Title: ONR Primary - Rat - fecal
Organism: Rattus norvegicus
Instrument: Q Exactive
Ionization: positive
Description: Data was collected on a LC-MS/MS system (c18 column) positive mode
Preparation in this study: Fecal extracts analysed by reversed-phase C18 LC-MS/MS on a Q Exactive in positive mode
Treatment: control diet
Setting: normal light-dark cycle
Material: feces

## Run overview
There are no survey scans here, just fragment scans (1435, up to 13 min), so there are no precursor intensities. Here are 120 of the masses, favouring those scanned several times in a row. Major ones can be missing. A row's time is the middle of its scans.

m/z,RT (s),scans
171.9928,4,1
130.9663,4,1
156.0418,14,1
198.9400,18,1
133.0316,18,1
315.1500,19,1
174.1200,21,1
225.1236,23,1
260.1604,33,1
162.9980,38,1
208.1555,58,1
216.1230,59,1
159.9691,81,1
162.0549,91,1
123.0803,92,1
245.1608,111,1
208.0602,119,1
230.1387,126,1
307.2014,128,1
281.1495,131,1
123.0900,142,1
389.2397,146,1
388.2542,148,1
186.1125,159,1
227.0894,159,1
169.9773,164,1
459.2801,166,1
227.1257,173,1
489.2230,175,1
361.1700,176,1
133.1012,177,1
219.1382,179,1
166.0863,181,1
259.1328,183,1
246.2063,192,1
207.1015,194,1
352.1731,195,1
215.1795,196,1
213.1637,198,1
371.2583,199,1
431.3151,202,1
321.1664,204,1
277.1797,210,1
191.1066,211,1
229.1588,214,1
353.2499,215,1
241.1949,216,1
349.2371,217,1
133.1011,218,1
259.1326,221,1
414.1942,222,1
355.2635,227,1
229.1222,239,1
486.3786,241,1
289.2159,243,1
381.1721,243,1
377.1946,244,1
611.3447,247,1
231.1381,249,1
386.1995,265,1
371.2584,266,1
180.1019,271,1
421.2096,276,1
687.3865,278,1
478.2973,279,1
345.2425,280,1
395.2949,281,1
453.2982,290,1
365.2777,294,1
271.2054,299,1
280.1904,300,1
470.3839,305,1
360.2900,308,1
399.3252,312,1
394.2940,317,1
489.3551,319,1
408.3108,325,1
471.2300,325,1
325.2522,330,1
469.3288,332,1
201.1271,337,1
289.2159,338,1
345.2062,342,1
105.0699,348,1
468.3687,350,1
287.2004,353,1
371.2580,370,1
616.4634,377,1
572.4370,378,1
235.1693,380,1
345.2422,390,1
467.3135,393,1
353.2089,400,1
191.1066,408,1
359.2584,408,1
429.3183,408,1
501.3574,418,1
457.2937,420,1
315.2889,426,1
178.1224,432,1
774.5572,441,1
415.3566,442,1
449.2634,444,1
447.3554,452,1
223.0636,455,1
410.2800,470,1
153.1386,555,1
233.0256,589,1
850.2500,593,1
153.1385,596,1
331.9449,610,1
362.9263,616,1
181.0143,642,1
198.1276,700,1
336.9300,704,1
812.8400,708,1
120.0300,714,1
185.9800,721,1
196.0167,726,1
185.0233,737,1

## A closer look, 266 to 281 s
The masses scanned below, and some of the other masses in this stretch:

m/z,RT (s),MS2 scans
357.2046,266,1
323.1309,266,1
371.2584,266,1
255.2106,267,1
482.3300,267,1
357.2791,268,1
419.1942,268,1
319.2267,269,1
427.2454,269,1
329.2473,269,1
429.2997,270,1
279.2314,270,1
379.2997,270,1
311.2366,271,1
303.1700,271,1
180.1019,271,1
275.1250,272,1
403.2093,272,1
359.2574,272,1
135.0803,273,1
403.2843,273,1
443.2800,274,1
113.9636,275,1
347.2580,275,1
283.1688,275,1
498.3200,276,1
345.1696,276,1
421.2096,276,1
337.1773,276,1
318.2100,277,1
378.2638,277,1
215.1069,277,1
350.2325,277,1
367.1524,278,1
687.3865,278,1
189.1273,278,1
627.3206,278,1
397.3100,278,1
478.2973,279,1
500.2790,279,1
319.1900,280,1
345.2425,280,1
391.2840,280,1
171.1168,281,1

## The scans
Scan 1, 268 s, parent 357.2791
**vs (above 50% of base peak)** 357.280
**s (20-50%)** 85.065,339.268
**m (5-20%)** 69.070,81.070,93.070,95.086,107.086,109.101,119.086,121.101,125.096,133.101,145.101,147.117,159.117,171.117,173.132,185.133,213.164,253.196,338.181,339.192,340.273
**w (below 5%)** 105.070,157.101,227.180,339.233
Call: Composition C24H37O2+; not identified further. Confidence 0.96.
Assigned peaks:
  m/z 69.070 C5H9+
  m/z 81.070 C6H9+
  m/z 85.065 C5H9O+
  m/z 93.070 C7H9+
  m/z 95.086 C7H11+
  m/z 105.070 C8H9+
  m/z 107.086 C8H11+
  m/z 109.101 C8H13+
  m/z 119.086 C9H11+
  m/z 121.101 C9H13+
  m/z 125.096 C8H13O+
  m/z 133.101 C10H13+
  m/z 145.101 C11H13+
  m/z 147.117 C11H15+
  m/z 157.101 C12H13+
  m/z 159.117 C12H15+
  m/z 171.117 C13H15+
  m/z 173.132 C13H17+
  m/z 185.133 C14H17+
  m/z 213.164 C16H21+
  m/z 227.180 C17H23+
  m/z 253.196 C19H25+
  m/z 339.268 C24H35O+ (loss of H2O)
  m/z 357.280 precursor

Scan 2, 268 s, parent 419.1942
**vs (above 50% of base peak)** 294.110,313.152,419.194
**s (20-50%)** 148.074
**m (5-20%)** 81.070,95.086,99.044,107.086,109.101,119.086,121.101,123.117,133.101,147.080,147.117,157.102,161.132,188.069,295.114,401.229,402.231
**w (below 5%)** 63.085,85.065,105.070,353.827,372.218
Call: Likely formula C23H28N2O4 ([M+Na]+, ion C23H28N2NaO4+). This scan alone may not settle the call. Confidence 0.75.
Assigned peaks:
  m/z 81.070 C6H9+
  m/z 85.065 C5H9O+
  m/z 95.086 C7H11+
  m/z 99.044 C5H7O2+
  m/z 105.070 C8H9+
  m/z 107.086 C8H11+
  m/z 109.101 C8H13+
  m/z 119.086 C9H11+
  m/z 121.101 C9H13+
  m/z 123.117 C9H15+
  m/z 133.101 C10H13+
  m/z 147.080 C10H11O+
  m/z 147.117 C11H15+
  m/z 148.074 C7H11NNaO+
  m/z 157.102 C12H13+
  m/z 161.132 C12H17+
  m/z 188.069 C9H11NNaO2+
  m/z 294.110 C16H17NNaO3+
  m/z 313.152 C16H22N2NaO3+
  m/z 419.194 precursor

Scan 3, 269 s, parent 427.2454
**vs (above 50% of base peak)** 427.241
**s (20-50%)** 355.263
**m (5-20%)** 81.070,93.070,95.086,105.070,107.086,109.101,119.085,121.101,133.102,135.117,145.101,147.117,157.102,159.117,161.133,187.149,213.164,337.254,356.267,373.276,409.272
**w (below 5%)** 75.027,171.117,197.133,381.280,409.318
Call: Low-mass fragments fit 171.117 C13H15+, 161.133 C12H17+, 159.117 C12H15+, 157.102 C12H13+, 147.117 C11H15+, 145.101 C11H13+, 135.117 C10H15+, 133.102 C10H13+, 121.101 C9H13+, 119.085 C9H11+, 109.101 C8H13+, 107.086 C8H11+, 105.070 C8H9+, 95.086 C7H11+, 93.070 C7H9+, 81.070 C6H9+. Candidate ion formulas, none certain: C24H36NaO5+, score 0.08.

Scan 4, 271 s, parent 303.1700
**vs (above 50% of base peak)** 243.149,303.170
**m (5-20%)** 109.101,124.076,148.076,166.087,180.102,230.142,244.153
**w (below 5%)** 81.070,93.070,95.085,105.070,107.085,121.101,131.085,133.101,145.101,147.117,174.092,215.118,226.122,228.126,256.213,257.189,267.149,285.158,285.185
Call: [M+H]+ of C17H22N2O3; a weak lead is CCC1=C(C)C(=O)NC1=Cc1[nH]c(C)c(CCC(=O)O)c1C or something close to it. Confidence 0.51. Likely class: Tetrapyrroles and derivatives.
Chance of each structure for C17H22N2O3 [M+H]+:
  CCC1=C(C)C(=O)NC1=Cc1[nH]c(C)c(CCC(=O)O)c1C, p=0.29
  CCC1=C(CC)C(=Cc2[nH]cc(CCC(=O)O)c2C)NC1=O, p=0.05
  CCC1=C(C)C(=O)NC1=Cc1cc(C)c(CCCC(=O)O)[nH]1, p=0.04
  something else, p=0.62
Assigned peaks:
  m/z 109.101 C8H13+
  m/z 124.076 C7H10NO+
  m/z 148.076 C9H10NO+
  m/z 166.087 C9H12NO2+
  m/z 180.102 C10H14NO2+
  m/z 243.149 C15H19N2O+ (loss of C2H4O2)
  m/z 303.170 precursor

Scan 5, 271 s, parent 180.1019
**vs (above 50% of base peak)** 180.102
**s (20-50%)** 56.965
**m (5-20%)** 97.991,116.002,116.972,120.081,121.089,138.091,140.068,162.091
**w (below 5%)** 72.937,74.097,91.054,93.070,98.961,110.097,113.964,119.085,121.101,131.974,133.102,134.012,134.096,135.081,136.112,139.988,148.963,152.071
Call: Composition C10H14NO2+; not identified further. This scan alone may not settle the call.

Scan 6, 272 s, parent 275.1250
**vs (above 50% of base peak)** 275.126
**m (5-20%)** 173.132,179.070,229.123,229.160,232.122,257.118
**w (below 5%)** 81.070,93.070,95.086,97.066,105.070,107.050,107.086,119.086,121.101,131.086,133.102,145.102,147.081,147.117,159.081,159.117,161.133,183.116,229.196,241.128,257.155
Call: Composition C14H20NaO4+; not identified further. This ion alone may not settle the call. Confidence 0.98.
Assigned peaks:
  m/z 81.070 C6H9+
  m/z 93.070 C7H9+
  m/z 95.086 C7H11+
  m/z 97.066 C6H9O+
  m/z 105.070 C8H9+
  m/z 107.050 C7H7O+
  m/z 107.086 C8H11+
  m/z 119.086 C9H11+
  m/z 121.101 C9H13+
  m/z 131.086 C10H11+
  m/z 133.102 C10H13+
  m/z 145.102 C11H13+
  m/z 147.081 C10H11O+
  m/z 147.117 C11H15+
  m/z 159.081 C11H11O+
  m/z 159.117 C12H15+
  m/z 161.133 C12H17+
  m/z 173.132 C13H17+
  m/z 179.070 C10H11O3+ (loss of C4H9NaO)
  m/z 183.116 C14H15+
  m/z 275.126 precursor

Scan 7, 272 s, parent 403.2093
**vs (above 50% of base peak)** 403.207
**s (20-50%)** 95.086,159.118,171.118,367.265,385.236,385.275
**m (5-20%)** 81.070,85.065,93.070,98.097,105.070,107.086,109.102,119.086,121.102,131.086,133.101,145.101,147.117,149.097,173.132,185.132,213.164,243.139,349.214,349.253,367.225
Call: Best ion formula, uncertain: C21H32NaO6+. This scan alone may not settle the call. Confidence 0.78.
Assigned peaks:
  m/z 81.070 C6H9+
  m/z 85.065 C5H9O+
  m/z 93.070 C7H9+
  m/z 95.086 C7H11+
  m/z 105.070 C8H9+
  m/z 107.086 C8H11+
  m/z 109.102 C8H13+
  m/z 119.086 C9H11+
  m/z 121.102 C9H13+
  m/z 131.086 C10H11+
  m/z 133.101 C10H13+
  m/z 145.101 C11H13+
  m/z 147.117 C11H15+
  m/z 149.097 C10H13O+
  m/z 159.118 C12H15+
  m/z 171.118 C13H15+
  m/z 173.132 C13H17+
  m/z 185.132 C14H17+
  m/z 213.164 C16H21+
  m/z 243.139 C16H19O2+
  m/z 403.207 precursor

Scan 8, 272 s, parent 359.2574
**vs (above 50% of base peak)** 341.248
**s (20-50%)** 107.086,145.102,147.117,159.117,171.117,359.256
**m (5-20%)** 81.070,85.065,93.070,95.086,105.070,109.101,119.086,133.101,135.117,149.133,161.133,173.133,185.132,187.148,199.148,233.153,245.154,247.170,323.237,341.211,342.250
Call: [M+H-2H2O]+ of C23H38O5, probably Norcholic acid, CC(CC(=O)O)C1CCC2C3C(O)CC4CC(O)CCC4(C)C3CC(O)C12C. Confidence 0.75. Likely class: Steroids and steroid derivatives.
Chance of each structure for C23H38O5 [M+H-2H2O]+:
  Norcholic acid, CC(CC(=O)O)C1CCC2C3C(O)CC4CC(O)CCC4(C)C3CC(O)C12C, p=0.75
  Noravicholic acid, CC(CC(=O)O)C1C(O)CC2C3C(O)CC4CC(O)CCC4(C)C3CCC21C, p=0.05
  something else, p=0.20
Assigned peaks:
  m/z 81.070 C6H9+
  m/z 85.065 C5H9O+
  m/z 93.070 C7H9+
  m/z 95.086 C7H11+
  m/z 105.070 C8H9+
  m/z 107.086 C8H11+
  m/z 109.101 C8H13+
  m/z 119.086 C9H11+
  m/z 133.101 C10H13+
  m/z 135.117 C10H15+
  m/z 145.102 C11H13+
  m/z 147.117 C11H15+
  m/z 149.133 C11H17+
  m/z 159.117 C12H15+
  m/z 161.133 C12H17+
  m/z 171.117 C13H15+
  m/z 173.133 C13H17+
  m/z 185.132 C14H17+
  m/z 187.148 C14H19+
  m/z 199.148 C15H19+
  m/z 233.153 C15H21O2+
  m/z 245.154 C16H21O2+
  m/z 247.170 C16H23O2+
  m/z 323.237 C23H31O+ (loss of 2 H2O)
  m/z 341.248 C23H33O2+ (loss of H2O)
  m/z 359.256 precursor

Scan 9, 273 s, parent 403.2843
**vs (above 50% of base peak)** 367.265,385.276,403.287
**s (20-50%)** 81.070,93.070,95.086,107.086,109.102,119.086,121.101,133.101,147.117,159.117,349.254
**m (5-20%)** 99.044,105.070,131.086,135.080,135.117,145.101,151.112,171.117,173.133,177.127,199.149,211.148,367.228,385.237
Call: Level 3: related to the [M+H-H2O]+ ion of Deoxycholic acid, CC(CCC(=O)O)C1CCC2C3CCC4CC(O)CCC4(C)C3CC(O)C12C, with +CO (+27.9949 Da). Ion formula C25H39O4+. The scaffold is a hypothesis.
Assigned peaks:
  m/z 81.070 C6H9+
  m/z 93.070 C7H9+
  m/z 95.086 C7H11+
  m/z 105.070 C8H9+
  m/z 107.086 C8H11+
  m/z 109.102 C8H13+
  m/z 119.086 C9H11+
  m/z 121.101 C9H13+
  m/z 131.086 C10H11+
  m/z 133.101 C10H13+
  m/z 135.080 C9H11O+
  m/z 135.117 C10H15+
  m/z 145.101 C11H13+
  m/z 147.117 C11H15+
  m/z 151.112 C10H15O+
  m/z 159.117 C12H15+
  m/z 171.117 C13H15+
  m/z 173.133 C13H17+
  m/z 177.127 C12H17O+
  m/z 211.148 C16H19+
  m/z 349.254 C25H33O+ (loss of 3 H2O)
  m/z 367.265 C25H35O2+ (loss of 2 H2O)
  m/z 385.276 C25H37O3+ (loss of H2O)
  m/z 403.287 precursor

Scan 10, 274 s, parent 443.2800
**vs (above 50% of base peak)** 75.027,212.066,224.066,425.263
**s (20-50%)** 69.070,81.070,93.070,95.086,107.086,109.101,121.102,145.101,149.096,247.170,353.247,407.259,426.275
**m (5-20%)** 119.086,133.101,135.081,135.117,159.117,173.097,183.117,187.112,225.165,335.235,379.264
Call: Best ion formula, uncertain: C27H39O5+. This ion alone may not settle the call. Confidence 0.51.
Assigned peaks:
  m/z 69.070 C5H9+
  m/z 81.070 C6H9+
  m/z 93.070 C7H9+
  m/z 95.086 C7H11+
  m/z 107.086 C8H11+
  m/z 109.101 C8H13+
  m/z 119.086 C9H11+
  m/z 121.102 C9H13+
  m/z 133.101 C10H13+
  m/z 135.081 C9H11O+
  m/z 135.117 C10H15+
  m/z 145.101 C11H13+
  m/z 149.096 C10H13O+
  m/z 159.117 C12H15+
  m/z 173.097 C12H13O+
  m/z 183.117 C14H15+
  m/z 187.112 C13H15O+
  m/z 225.165 C17H21+
  m/z 247.170 C16H23O2+
  m/z 353.247 C24H33O2+ (loss of C3H6O3)
  m/z 379.264 C26H35O2+ (loss of CH2O2 + H2O)
  m/z 407.259 C27H35O3+ (loss of 2 H2O)
  m/z 426.275 C27H38O4+•

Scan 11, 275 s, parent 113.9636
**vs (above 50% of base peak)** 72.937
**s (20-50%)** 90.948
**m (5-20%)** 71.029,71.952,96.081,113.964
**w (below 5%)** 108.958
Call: Reads as iron adduct ion (FeC2H4NO+). Confidence 0.97.

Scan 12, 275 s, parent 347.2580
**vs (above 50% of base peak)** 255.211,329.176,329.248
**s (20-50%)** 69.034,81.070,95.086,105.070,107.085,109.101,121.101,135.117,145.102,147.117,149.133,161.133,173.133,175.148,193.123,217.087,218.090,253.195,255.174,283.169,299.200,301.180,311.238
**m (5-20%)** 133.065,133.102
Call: Likely formula C22H34O3 ([M+H]+, ion C22H35O3+). Confidence 0.73.
Chance of each structure for C22H34O3 [M+H]+:
  CC1C(=O)OC2CC3C4CCC5CC(O)CCC5(C)C4CCC3(C)C21, p=0.10
  3Beta-Hydroxy-23,24-Bisnorchol-5-Enic Acid, CC(C(=O)O)C1CCC2C3CC=C4CC(O)CCC4(C)C3CCC12C, p=0.05
  something else, p=0.85
Assigned peaks:
  m/z 69.034 C4H5O+
  m/z 81.070 C6H9+
  m/z 95.086 C7H11+
  m/z 105.070 C8H9+
  m/z 107.085 C8H11+
  m/z 109.101 C8H13+
  m/z 121.101 C9H13+
  m/z 133.065 C9H9O+
  m/z 133.102 C10H13+
  m/z 135.117 C10H15+
  m/z 145.102 C11H13+
  m/z 147.117 C11H15+
  m/z 149.133 C11H17+
  m/z 161.133 C12H17+
  m/z 173.133 C13H17+
  m/z 175.148 C13H19+
  m/z 193.123 C12H17O2+
  m/z 253.195 C19H25+
  m/z 255.211 C19H27+ (loss of C3H8O3)
  m/z 299.200 C20H27O2+
  m/z 311.238 C22H31O+ (loss of 2 H2O)
  m/z 329.248 C22H33O2+ (loss of H2O)

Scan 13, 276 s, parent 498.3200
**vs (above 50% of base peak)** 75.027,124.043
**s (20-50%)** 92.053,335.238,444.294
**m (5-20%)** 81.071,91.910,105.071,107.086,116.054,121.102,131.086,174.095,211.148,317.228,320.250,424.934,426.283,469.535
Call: Low-mass fragments fit 131.086 C10H11+, 121.102 C9H13+, 107.086 C8H11+, 105.071 C8H9+, 81.071 C6H9+.

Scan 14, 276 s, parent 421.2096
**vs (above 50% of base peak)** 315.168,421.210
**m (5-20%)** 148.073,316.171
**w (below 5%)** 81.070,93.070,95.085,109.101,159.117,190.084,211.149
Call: Likely formula C23H30N2O4 ([M+Na]+, ion C23H30N2NaO4+). Confidence 0.75.
Assigned peaks:
  m/z 148.073 C7H11NNaO+
  m/z 315.168 C16H24N2NaO3+
  m/z 421.210 precursor

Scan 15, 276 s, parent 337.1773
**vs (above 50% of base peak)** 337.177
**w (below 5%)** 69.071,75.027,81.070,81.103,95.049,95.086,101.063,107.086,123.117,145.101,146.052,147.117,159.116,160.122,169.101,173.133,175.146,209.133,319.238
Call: Best ion formula, uncertain: C20H26NaO3+. Confidence 0.74.
Assigned peaks:
  m/z 69.071 C5H9+
  m/z 81.070 C6H9+
  m/z 95.049 C6H7O+
  m/z 95.086 C7H11+
  m/z 107.086 C8H11+
  m/z 123.117 C9H15+
  m/z 145.101 C11H13+
  m/z 147.117 C11H15+
  m/z 159.116 C12H15+
  m/z 169.101 C13H13+
  m/z 173.133 C13H17+
  m/z 209.133 C16H17+
  m/z 337.177 precursor

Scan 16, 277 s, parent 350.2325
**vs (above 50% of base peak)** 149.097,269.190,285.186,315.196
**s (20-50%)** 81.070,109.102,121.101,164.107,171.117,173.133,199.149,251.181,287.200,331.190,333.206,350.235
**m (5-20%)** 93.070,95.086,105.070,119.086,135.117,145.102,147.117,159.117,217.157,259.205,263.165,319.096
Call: Composition C20H32NO4+; not identified further. Confidence 1.00.
Assigned peaks:
  m/z 81.070 C6H9+
  m/z 93.070 C7H9+
  m/z 95.086 C7H11+
  m/z 105.070 C8H9+
  m/z 109.102 C8H13+
  m/z 119.086 C9H11+
  m/z 121.101 C9H13+
  m/z 135.117 C10H15+
  m/z 145.102 C11H13+
  m/z 147.117 C11H15+
  m/z 149.097 C10H13O+
  m/z 159.117 C12H15+
  m/z 164.107 C10H14NO+
  m/z 171.117 C13H15+
  m/z 173.133 C13H17+
  m/z 199.149 C15H19+
  m/z 251.181 C19H23+
  m/z 259.205 C18H27O+ (loss of C2H5NO3)
  m/z 263.165 C16H23O3+ (loss of C4H9NO)
  m/z 269.190 C19H25O+
  m/z 285.186 C19H25O2+
  m/z 287.200 C19H27O2+ (loss of CH5NO2)
  m/z 315.196 C20H27O3+ (loss of H2O + NH3)
  m/z 333.206 C20H29O4+ (loss of NH3)
  m/z 350.235 precursor

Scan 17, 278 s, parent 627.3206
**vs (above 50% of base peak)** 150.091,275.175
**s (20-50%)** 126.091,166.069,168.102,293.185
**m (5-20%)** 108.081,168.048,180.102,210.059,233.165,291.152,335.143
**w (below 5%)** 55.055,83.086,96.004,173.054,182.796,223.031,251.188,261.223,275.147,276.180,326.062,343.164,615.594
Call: Best ion formula, uncertain: C33H47N4O6S+. Confidence 0.81.
Assigned peaks:
  m/z 108.081 C7H10N+
  m/z 126.091 C7H12NO+
  m/z 150.091 C9H12NO+
  m/z 166.069 C9H12NS+
  m/z 168.048 C8H10NOS+
  m/z 168.102 C9H14NO2+
  m/z 180.102 C10H14NO2+
  m/z 210.059 C10H12NO2S+
  m/z 233.165 C14H21N2O+
  m/z 275.147 C17H23OS+
  m/z 275.175 C16H23N2O2+
  m/z 291.152 C16H23N2OS+
  m/z 293.185 C16H25N2O3+

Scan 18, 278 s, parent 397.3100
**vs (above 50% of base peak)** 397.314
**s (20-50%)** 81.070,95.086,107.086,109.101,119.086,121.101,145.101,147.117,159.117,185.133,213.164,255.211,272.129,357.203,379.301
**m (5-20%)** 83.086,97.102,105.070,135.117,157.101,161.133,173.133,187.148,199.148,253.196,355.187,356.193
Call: Losses from the precursor: H2O to 379.301. Low-mass fragments fit 173.133 C13H17+, 161.133 C12H17+, 159.117 C12H15+, 157.101 C12H13+, 147.117 C11H15+, 145.101 C11H13+, 135.117 C10H15+, 121.101 C9H13+, 119.086 C9H11+, 109.101 C8H13+, 107.086 C8H11+, 105.070 C8H9+, 97.102 C7H13+, 95.086 C7H11+, 83.086 C6H11+, 81.070 C6H9+.

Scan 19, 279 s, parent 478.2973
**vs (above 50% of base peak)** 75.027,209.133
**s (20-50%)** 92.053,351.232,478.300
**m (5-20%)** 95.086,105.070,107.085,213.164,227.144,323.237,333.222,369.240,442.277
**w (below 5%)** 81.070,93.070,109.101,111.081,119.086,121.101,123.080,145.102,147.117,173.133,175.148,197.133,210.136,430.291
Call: Likely formula C27H43NO4S ([M+H]+, ion C27H44NO4S+). Confidence 0.88. Likely class: Steroids and steroid derivatives.
Chance of each structure for C27H43NO4S [M+H]+:
  CSCCNC(=O)CCC(C)C1CCC2C3C(=O)CC4CC(O)CCC4(C)C3CC(=O)C12C (in silico), p=0.14
  something else, p=0.86
Assigned peaks:
  m/z 75.027 C3H7S+
  m/z 81.070 C6H9+
  m/z 92.053 C3H10NS+
  m/z 95.086 C7H11+
  m/z 105.070 C8H9+
  m/z 107.085 C8H11+
  m/z 119.086 C9H11+
  m/z 121.101 C9H13+
  m/z 145.102 C11H13+
  m/z 147.117 C11H15+
  m/z 209.133 C16H17+
  m/z 213.164 C16H21+
  m/z 227.144 C16H19O+
  m/z 323.237 C23H31O+
  m/z 333.222 C24H29O+
  m/z 351.232 C24H31O2+
  m/z 442.277 C27H40NO2S+ (loss of 2 H2O)
  m/z 478.300 precursor

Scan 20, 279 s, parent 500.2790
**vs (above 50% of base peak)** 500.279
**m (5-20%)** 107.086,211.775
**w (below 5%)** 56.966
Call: Elutes with scan 19, and together they fit one molecule, C27H43NO4S, as [M+H]+ there and [M+Na]+ here. So this ion is probably C27H43NNaO4S+.

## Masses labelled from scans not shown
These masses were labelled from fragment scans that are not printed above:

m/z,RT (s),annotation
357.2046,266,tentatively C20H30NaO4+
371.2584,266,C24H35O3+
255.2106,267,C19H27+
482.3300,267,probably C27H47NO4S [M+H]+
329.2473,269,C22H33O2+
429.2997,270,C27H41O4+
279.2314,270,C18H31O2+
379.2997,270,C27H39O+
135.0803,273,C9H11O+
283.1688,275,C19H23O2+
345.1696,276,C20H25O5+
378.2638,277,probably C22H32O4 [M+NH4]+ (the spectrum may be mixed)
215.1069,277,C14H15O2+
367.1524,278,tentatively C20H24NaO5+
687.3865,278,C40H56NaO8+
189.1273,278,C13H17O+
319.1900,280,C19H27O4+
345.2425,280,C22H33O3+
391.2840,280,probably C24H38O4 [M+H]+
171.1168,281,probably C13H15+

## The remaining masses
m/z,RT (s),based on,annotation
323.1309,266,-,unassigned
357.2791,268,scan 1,C24H37O2+
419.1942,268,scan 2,probably C23H28N2O4 [M+Na]+
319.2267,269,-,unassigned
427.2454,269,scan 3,unassigned
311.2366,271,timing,probably [M+H-2H2O]+ of the molecule that gives 347.2580 (C22H34O3)
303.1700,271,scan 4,"tentatively CCC1=C(C)C(=O)NC1=Cc1[nH]c(C)c(CCC(=O)O)c1C or an isomer, C17H22N2O3 [M+H]+"
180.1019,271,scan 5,probably C10H14NO2+
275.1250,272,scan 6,probably C14H20NaO4+
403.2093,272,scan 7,tentatively C21H32NaO6+
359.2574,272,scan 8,"likely Norcholic acid, C23H38O5 [M+H-2H2O]+"
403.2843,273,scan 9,C25H39O4+
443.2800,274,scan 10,tentatively C27H39O5+
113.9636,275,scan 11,probably an iron adduct ion
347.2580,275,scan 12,probably C22H34O3 [M+H]+
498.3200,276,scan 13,unassigned
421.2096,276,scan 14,probably C23H30N2O4 [M+Na]+
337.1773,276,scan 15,tentatively C20H26NaO3+
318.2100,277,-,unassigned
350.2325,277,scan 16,C20H32NO4+
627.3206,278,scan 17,tentatively C33H47N4O6S+
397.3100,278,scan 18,unassigned
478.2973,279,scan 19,probably C27H43NO4S [M+H]+
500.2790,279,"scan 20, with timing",probably [M+Na]+ of the molecule that gives 478.2973 (C27H43NO4S)

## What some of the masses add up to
- At 275 s, 2 masses probably come from one molecule, C22H34O3: 347.2580 [M+H]+ and 311.2366 [M+H-2H2O]+.
- At 279 s, 2 masses probably come from one molecule, C27H43NO4S: 478.2973 [M+H]+ and 500.2790 [M+Na]+.